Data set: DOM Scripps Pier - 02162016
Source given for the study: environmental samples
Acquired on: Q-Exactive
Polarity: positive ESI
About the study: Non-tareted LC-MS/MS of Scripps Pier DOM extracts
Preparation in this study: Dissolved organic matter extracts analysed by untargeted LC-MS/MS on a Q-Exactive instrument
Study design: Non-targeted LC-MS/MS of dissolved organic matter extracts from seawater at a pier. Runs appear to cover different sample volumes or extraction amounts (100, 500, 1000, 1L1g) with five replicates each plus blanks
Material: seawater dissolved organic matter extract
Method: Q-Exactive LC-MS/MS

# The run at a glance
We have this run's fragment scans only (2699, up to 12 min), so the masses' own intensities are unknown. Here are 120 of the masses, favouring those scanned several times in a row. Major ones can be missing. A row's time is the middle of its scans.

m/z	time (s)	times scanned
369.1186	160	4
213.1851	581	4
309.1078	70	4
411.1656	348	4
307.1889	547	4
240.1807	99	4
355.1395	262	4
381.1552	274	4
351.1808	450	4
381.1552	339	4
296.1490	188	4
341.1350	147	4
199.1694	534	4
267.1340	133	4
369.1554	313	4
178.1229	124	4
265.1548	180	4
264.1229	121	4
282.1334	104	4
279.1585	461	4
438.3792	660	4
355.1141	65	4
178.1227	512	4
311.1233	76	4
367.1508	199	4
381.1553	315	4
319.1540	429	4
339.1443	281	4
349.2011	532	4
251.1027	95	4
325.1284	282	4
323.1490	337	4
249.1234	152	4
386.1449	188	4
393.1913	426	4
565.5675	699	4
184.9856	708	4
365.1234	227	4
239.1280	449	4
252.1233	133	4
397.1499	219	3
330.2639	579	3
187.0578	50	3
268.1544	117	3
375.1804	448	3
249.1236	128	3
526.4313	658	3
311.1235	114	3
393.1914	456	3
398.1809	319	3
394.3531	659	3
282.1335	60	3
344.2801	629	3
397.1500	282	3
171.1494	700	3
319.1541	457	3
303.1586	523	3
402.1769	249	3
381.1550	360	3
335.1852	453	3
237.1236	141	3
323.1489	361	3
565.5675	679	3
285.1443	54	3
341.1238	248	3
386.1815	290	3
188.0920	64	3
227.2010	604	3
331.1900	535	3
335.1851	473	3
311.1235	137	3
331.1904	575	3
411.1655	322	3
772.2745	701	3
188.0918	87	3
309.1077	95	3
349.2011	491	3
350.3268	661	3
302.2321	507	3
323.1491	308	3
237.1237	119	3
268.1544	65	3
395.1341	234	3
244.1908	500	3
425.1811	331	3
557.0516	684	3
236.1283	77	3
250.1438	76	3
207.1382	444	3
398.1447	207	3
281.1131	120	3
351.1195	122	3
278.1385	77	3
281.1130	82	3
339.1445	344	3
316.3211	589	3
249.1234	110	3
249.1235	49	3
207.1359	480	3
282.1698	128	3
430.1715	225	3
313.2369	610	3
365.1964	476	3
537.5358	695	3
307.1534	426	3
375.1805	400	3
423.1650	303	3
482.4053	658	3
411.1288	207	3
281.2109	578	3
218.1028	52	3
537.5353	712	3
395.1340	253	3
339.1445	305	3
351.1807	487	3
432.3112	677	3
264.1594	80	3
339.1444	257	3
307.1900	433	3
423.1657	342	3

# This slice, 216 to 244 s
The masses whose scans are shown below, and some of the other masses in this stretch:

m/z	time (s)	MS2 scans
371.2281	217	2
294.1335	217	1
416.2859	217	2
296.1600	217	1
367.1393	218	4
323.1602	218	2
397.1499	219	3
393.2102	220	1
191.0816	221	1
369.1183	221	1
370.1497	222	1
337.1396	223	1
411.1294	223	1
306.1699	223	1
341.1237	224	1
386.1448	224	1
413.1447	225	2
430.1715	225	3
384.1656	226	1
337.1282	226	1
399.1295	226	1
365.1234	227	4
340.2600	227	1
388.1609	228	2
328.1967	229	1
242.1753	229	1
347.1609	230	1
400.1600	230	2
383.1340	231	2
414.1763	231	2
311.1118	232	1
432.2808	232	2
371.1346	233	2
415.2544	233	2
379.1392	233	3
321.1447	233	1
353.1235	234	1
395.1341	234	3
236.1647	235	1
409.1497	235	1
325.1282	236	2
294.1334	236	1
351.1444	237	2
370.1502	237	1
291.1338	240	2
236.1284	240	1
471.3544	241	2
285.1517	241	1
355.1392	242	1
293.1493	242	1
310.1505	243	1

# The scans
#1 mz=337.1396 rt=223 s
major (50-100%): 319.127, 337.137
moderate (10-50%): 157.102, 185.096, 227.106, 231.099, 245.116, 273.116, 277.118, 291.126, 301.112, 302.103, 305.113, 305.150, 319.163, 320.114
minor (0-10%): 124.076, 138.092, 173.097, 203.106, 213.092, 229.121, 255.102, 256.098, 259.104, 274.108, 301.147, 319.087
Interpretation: Losses from the precursor: NH3 to 320.114, CH4O to 305.113, H2O + NH3 to 302.103, C2H4O2 to 277.118. Low-mass fragments fit 138.092 C8H12NO+, 124.076 C7H10NO+.

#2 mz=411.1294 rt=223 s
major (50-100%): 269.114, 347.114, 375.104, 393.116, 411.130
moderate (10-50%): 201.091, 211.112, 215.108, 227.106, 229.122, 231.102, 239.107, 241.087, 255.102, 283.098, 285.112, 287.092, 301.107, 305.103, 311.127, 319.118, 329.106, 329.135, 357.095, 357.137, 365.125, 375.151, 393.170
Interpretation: Ion C19H23O10+, likely [M+H]+ of C19H22O10; structure open.
Assigned peaks:
  411.130 C19H23O10+ precursor
  365.125 C18H21O8+ loss of CH2O2
  347.114 C18H19O7+ loss of CH2O2 + H2O
  319.118 C17H19O6+ loss of C2H4O4
  305.103 C16H17O6+
  301.107 C17H17O5+
  287.092 C16H15O5+
  285.112 C17H17O4+
  255.102 C16H15O3+
  241.087 C15H13O3+
  239.107 C16H15O2+
  231.102 C14H15O3+
  229.122 C15H17O2+
  227.106 C15H15O2+
  215.108 C14H15O2+
  211.112 C15H15O+
  201.091 C13H13O2+

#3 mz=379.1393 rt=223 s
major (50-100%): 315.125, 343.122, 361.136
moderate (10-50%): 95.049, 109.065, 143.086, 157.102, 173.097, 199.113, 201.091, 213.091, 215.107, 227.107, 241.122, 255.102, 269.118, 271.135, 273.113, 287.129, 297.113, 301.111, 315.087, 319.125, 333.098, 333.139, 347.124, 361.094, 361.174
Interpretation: Losses from the precursor: C2H6O to 333.098. Low-mass fragments fit 157.102 C12H13+, 143.086 C11H11+, 109.065 C7H9O+, 95.049 C6H7O+.

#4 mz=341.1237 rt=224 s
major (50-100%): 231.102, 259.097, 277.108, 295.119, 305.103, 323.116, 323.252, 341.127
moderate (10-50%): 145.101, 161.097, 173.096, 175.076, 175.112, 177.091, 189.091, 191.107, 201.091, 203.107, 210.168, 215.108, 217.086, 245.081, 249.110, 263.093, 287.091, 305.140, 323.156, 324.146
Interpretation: Losses from the precursor: 2 H2O to 305.103, CH2O2 to 295.119, 3 H2O to 287.091, CH2O2 + H2O to 277.108. Low-mass fragments fit 145.101 C11H13+.

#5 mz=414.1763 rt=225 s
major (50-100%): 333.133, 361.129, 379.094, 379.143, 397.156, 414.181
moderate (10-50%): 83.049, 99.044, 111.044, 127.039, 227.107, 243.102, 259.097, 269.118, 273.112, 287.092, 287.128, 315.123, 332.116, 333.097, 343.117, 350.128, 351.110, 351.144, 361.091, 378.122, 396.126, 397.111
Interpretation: Low-mass fragments fit 127.039 C6H7O3+, 111.044 C6H7O2+, 99.044 C5H7O2+, 83.049 C5H7O+.

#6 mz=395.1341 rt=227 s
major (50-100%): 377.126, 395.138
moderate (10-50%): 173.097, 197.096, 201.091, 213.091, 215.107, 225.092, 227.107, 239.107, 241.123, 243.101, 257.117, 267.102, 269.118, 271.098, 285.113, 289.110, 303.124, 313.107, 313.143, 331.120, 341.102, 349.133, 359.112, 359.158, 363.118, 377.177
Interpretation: Losses from the precursor: HCl to 359.158, 3 H2O to 341.102.

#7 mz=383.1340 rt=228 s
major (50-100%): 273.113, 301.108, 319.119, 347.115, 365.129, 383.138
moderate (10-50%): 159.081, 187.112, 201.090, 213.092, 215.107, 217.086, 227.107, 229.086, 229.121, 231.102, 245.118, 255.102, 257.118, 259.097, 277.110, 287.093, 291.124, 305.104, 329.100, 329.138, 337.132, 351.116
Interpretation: Losses from the precursor: CH2O2 + H2O to 319.119.

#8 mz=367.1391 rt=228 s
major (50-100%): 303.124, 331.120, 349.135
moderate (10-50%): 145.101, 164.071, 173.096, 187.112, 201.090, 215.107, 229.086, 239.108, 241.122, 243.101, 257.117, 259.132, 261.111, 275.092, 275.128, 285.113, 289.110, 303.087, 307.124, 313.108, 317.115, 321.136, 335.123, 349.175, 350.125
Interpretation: Losses from the precursor: 3 H2O to 313.108, CH2O2 + H2O to 303.124. Low-mass fragments fit 145.101 C11H13+.

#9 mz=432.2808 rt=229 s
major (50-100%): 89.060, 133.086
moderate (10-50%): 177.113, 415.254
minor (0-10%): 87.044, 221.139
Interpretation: [M+NH4]+ of C18H38O10, probably Nonaethylene glycol, OCCOCCOCCOCCOCCOCCOCCOCCOCCO. Class: Organooxygen compounds.
Ranked candidates for C18H38O10 [M+NH4]+:
  0.88 Nonaethylene glycol, OCCOCCOCCOCCOCCOCCOCCOCCOCCO
  0.12 none of these
Assigned peaks:
  415.254 C18H39O10+ loss of NH3
  177.113 C8H17O4+ from *CCOCCOCCOCCO
  133.086 C6H13O3+ from *CCOCCOCCO
  89.060 C4H9O2+ from *CCOCCO
  87.044 C4H7O2+

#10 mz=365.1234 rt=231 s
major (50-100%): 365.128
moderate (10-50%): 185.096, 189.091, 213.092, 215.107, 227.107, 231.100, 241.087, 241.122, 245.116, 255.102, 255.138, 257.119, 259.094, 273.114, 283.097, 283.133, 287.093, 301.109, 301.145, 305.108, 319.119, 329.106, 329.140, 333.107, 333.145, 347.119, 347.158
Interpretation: Losses from the precursor: CH2O2 to 319.119, C6H8O6 to 189.091.

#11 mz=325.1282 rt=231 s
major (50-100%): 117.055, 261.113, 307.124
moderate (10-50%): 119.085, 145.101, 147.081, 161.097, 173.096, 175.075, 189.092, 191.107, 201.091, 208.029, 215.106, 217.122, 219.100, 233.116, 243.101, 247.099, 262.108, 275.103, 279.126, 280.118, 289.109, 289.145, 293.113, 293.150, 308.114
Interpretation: Losses from the precursor: CH2O2 + H2O to 261.113. Low-mass fragments fit 145.101 C11H13+, 119.085 C9H11+, 117.055 C5H9O3+.

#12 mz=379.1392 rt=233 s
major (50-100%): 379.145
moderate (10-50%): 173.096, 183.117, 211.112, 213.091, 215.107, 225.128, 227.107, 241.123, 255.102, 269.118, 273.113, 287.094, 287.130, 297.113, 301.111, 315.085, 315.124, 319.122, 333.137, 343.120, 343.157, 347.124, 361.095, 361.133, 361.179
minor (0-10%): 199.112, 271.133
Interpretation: Losses from the precursor: CH2O2 + H2O to 315.124.

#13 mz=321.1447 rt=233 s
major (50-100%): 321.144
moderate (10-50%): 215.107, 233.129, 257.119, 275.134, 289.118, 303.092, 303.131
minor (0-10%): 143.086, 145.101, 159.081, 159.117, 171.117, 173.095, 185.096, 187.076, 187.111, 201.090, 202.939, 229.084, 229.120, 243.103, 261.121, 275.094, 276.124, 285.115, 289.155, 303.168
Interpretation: Ion C16H21N2O5+, likely [M+H]+ of C16H20N2O5; structure open. A better scan would help confirm this.
Ranked candidates for C16H20N2O5 [M+H]+:
  0.10 COCCNC(=O)c1onc(-c2ccc(OC)cc2)c1C(C)O
  0.04 COCCNC(=O)c1c(-c2ccc(OC)cc2)noc1C(C)O
  0.86 none of these
Assigned peaks:
  321.144 C16H21N2O5+ precursor
  289.118 C15H17N2O4+ loss of CH4O
  276.124 C15H18NO4+ loss of CH3NO
  233.129 C13H17N2O2+ loss of C3H4O3
  215.107 C14H15O2+
  201.090 C13H13O2+
  187.111 C13H15O+
  187.076 C12H11O2+
  185.096 C13H13O+
  171.117 C13H15+
  159.117 C12H15+
  159.081 C11H11O+
  145.101 C11H13+
  143.086 C11H11+

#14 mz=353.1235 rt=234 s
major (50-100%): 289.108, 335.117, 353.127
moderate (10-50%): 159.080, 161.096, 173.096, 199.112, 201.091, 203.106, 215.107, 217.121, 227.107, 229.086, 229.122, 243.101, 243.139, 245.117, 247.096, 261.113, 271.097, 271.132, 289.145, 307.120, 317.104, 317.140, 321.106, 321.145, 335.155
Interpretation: Losses from the precursor: CH2O2 + H2O to 289.108.

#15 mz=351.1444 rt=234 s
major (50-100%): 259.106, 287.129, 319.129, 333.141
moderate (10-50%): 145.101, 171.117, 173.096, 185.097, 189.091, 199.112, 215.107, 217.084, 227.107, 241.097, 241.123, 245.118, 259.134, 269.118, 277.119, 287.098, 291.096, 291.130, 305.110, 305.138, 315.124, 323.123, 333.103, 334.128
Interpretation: Losses from the precursor: 2 H2O to 315.124, CH2O2 to 305.138, CH2O2 + H2O to 287.129, C6H10O5 to 189.091. Low-mass fragments fit 171.117 C13H15+, 145.101 C11H13+.

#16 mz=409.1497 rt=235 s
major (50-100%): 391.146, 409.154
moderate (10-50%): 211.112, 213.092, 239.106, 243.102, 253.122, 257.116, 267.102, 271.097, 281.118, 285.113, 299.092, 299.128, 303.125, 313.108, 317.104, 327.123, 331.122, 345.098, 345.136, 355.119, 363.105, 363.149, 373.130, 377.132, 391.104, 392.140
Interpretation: Losses from the precursor: 3 H2O to 355.119.

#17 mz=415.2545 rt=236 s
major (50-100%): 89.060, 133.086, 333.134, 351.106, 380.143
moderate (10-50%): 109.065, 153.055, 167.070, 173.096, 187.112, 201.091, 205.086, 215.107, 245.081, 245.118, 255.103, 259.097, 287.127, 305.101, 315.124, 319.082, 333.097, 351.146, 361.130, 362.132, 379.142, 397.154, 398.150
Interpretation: Elutes with scan 9, and the two masses fit one molecule, C18H38O10, as [M+NH4]+ there and [M+H]+ here. [M+H]+ of C18H38O10; best candidate, uncertain: Nonaethylene glycol, OCCOCCOCCOCCOCCOCCOCCOCCOCCO. Some main peaks are unassigned, so the spectrum may be mixed.

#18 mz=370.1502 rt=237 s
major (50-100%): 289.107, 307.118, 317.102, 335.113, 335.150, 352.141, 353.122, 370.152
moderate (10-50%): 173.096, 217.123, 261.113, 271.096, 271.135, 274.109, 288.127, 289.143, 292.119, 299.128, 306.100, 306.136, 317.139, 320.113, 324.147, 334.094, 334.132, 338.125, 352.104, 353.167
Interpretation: The ion is C17H24NO8+. A better scan would help confirm this.
Assigned peaks:
  370.152 C17H24NO8+ precursor
  352.141 C17H22NO7+ loss of H2O
  338.125 C16H20NO7+ loss of CH4O
  335.113 C17H19O7+ loss of H2O + NH3
  320.113 C16H18NO6+
  317.102 C17H17O6+ loss of 2 H2O + NH3
  307.118 C16H19O6+ loss of CH5NO2
  292.119 C15H18NO5+ loss of C2H6O3
  289.107 C16H17O5+
  271.096 C16H15O4+
  261.113 C15H17O4+
  217.123 C14H17O2+
  173.096 C12H13O+

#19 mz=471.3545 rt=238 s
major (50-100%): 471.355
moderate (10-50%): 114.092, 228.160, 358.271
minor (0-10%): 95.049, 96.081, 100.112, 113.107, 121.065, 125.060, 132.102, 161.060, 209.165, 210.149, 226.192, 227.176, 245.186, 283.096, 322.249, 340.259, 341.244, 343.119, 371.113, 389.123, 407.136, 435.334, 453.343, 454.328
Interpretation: [M+H]+ of C24H46N4O5, probably NCCCCCC(=O)NCCCCCC(=O)NCCCCCC(=O)NCCCCCC(=O)O. Class: Fatty Acyls.
Ranked candidates for C24H46N4O5 [M+H]+:
  0.76 NCCCCCC(=O)NCCCCCC(=O)NCCCCCC(=O)NCCCCCC(=O)O
  0.24 none of these
Assigned peaks:
  471.355 C24H47N4O5+ precursor
  454.328 C24H44N3O5+ loss of NH3
  453.343 C24H45N4O4+ loss of H2O
  435.334 C24H43N4O3+ loss of 2 H2O
  358.271 C18H36N3O4+ from *NCCCCCC(=O)NCCCCCC(=O)NCCCCCC(=O)O
  341.244 C18H33N2O4+ from *CCCCCC(=O)NCCCCCC(=O)NCCCCCC(=O)O
  340.259 C18H34N3O3+ from *C(=O)CCCCCNC(=O)CCCCCNC(=O)CCCCCN
  322.249 C18H32N3O2+
  245.186 C12H25N2O3+ from *NCCCCCC(=O)NCCCCCC(=O)O
  228.160 C12H22NO3+ from *CCCCCC(=O)NCCCCCC(=O)O
  227.176 C12H23N2O2+ from *C(=O)CCCCCNC(=O)CCCCCN
  226.192 C12H24N3O+
  210.149 C12H20NO2+
  209.165 C12H21N2O+
  161.060 C10H9O2+
  132.102 C6H14NO2+ from *NCCCCCC(=O)O
  125.060 C7H9O2+
  121.065 C8H9O+
  114.092 C6H12NO+ from *C(=O)CCCCCN
  113.107 C6H13N2+
  100.112 C6H14N+
  96.081 C6H10N+
  95.049 C6H7O+

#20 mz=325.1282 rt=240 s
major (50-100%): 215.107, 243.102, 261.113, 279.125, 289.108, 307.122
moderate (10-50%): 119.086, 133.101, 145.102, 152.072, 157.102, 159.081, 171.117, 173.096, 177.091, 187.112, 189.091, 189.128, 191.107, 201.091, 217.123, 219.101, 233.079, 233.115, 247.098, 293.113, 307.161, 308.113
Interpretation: Losses from the precursor: 2 H2O to 289.108, CH2O2 + H2O to 261.113. Low-mass fragments fit 157.102 C12H13+, 145.102 C11H13+, 133.101 C10H13+, 119.086 C9H11+.

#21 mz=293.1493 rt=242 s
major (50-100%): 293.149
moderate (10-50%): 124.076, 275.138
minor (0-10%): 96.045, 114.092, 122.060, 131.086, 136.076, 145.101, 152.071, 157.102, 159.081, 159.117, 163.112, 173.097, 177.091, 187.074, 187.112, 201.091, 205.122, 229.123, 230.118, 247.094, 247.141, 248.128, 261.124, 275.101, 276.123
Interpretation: Ion C15H21N2O4+, likely [M+H]+ of C15H20N2O4; structure open.
Assigned peaks:
  293.149 C15H21N2O4+ precursor
  276.123 C15H18NO4+ loss of NH3
  261.124 C14H17N2O3+ loss of CH4O
  248.128 C14H18NO3+ loss of CH3NO
  230.118 C14H16NO2+ loss of CH5NO2
  201.091 C13H13O2+ loss of C2H8N2O2
  187.112 C13H15O+
  177.091 C11H13O2+
  173.097 C12H13O+
  163.112 C11H15O+
  159.117 C12H15+
  159.081 C11H11O+
  157.102 C12H13+
  152.071 C8H10NO2+
  145.101 C11H13+
  136.076 C8H10NO+
  131.086 C10H11+
  124.076 C7H10NO+
  122.060 C7H8NO+
  114.092 C6H12NO+
  96.045 C5H6NO+

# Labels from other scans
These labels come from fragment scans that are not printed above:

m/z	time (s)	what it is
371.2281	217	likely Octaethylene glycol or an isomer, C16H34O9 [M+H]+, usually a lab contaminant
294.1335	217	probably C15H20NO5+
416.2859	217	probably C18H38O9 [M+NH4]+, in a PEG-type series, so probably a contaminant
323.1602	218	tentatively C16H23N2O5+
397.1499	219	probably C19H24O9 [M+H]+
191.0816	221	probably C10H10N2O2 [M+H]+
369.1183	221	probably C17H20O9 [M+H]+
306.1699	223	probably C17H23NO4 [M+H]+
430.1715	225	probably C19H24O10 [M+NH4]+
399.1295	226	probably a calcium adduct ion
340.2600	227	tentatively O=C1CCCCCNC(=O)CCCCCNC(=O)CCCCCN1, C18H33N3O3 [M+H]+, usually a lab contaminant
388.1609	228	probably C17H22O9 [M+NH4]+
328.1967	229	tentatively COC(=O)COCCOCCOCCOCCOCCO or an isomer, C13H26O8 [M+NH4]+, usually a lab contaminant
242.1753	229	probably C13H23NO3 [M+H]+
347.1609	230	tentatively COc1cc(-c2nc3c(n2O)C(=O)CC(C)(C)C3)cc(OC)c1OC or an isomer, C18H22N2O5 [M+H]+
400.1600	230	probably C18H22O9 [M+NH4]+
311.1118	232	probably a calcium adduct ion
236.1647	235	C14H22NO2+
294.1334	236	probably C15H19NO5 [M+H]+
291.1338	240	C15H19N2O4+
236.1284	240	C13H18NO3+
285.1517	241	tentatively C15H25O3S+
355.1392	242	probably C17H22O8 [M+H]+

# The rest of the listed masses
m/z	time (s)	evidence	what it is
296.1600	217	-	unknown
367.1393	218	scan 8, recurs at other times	unknown (perhaps background, or a peak's tail)
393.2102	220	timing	probably [M+Na]+ of the molecule that gives 371.2281 (likely Octaethylene glycol or an isomer), usually a lab contaminant
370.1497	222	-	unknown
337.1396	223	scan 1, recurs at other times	unknown (perhaps background, or a peak's tail)
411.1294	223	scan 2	probably C19H22O10 [M+H]+
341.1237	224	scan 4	unknown
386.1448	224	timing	probably [M+NH4]+ of the molecule that gives 369.1183 (C17H20O9)
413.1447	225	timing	probably [M+H]+ of the molecule that gives 430.1715 (C19H24O10)
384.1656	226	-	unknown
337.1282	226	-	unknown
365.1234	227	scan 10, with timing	probably [M+H-H2O]+ of the molecule that gives 400.1600 (C18H22O9)
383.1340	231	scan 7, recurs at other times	unknown (perhaps background, or a peak's tail)
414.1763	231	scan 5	unknown
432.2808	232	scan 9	likely Nonaethylene glycol, C18H38O10 [M+NH4]+, usually a lab contaminant
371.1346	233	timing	probably [M+H]+ of the molecule that gives 388.1609 (C17H22O9)
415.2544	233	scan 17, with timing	probably [M+H]+ of the molecule that gives 432.2808 (likely Nonaethylene glycol), usually a lab contaminant
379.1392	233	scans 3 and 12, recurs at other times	unknown (perhaps background, or a peak's tail)
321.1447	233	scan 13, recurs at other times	probably C16H20N2O5 [M+H]+ (perhaps background, or a peak's tail)
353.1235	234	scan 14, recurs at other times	unknown (perhaps background, or a peak's tail)
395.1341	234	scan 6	unknown
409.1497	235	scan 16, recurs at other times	unknown (perhaps background, or a peak's tail)
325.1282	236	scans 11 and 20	unknown
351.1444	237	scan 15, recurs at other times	unknown (perhaps background, or a peak's tail)
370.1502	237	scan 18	probably C17H24NO8+
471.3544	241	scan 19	likely NCCCCCC(=O)NCCCCCC(=O)NCCCCCC(=O)NCCCCCC(=O)O, C24H46N4O5 [M+H]+, usually a lab contaminant
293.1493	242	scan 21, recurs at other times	probably C15H20N2O4 [M+H]+ (perhaps background, or a peak's tail)
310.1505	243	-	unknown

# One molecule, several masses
- At 217 s, 2 masses probably come from one molecule, likely Octaethylene glycol or an isomer (C16H34O9), usually a lab contaminant: 371.2281 [M+H]+ and 393.2102 [M+Na]+.
- At 221 s, 2 masses probably come from one molecule, C17H20O9: 369.1183 [M+H]+ and 386.1448 [M+NH4]+.
- At 225 s, 2 masses probably come from one molecule, C19H24O10: 430.1715 [M+NH4]+ and 413.1447 [M+H]+.
- At 228 s, 2 masses probably come from one molecule, C17H22O9: 388.1609 [M+NH4]+ and 371.1346 [M+H]+.
- At 230 s, 2 masses probably come from one molecule, C18H22O9: 400.1600 [M+NH4]+ and 365.1234 [M+H-H2O]+.
- At 232 s, 2 masses probably come from one molecule, likely Nonaethylene glycol (C18H38O10), usually a lab contaminant: 432.2808 [M+NH4]+ and 415.2544 [M+H]+.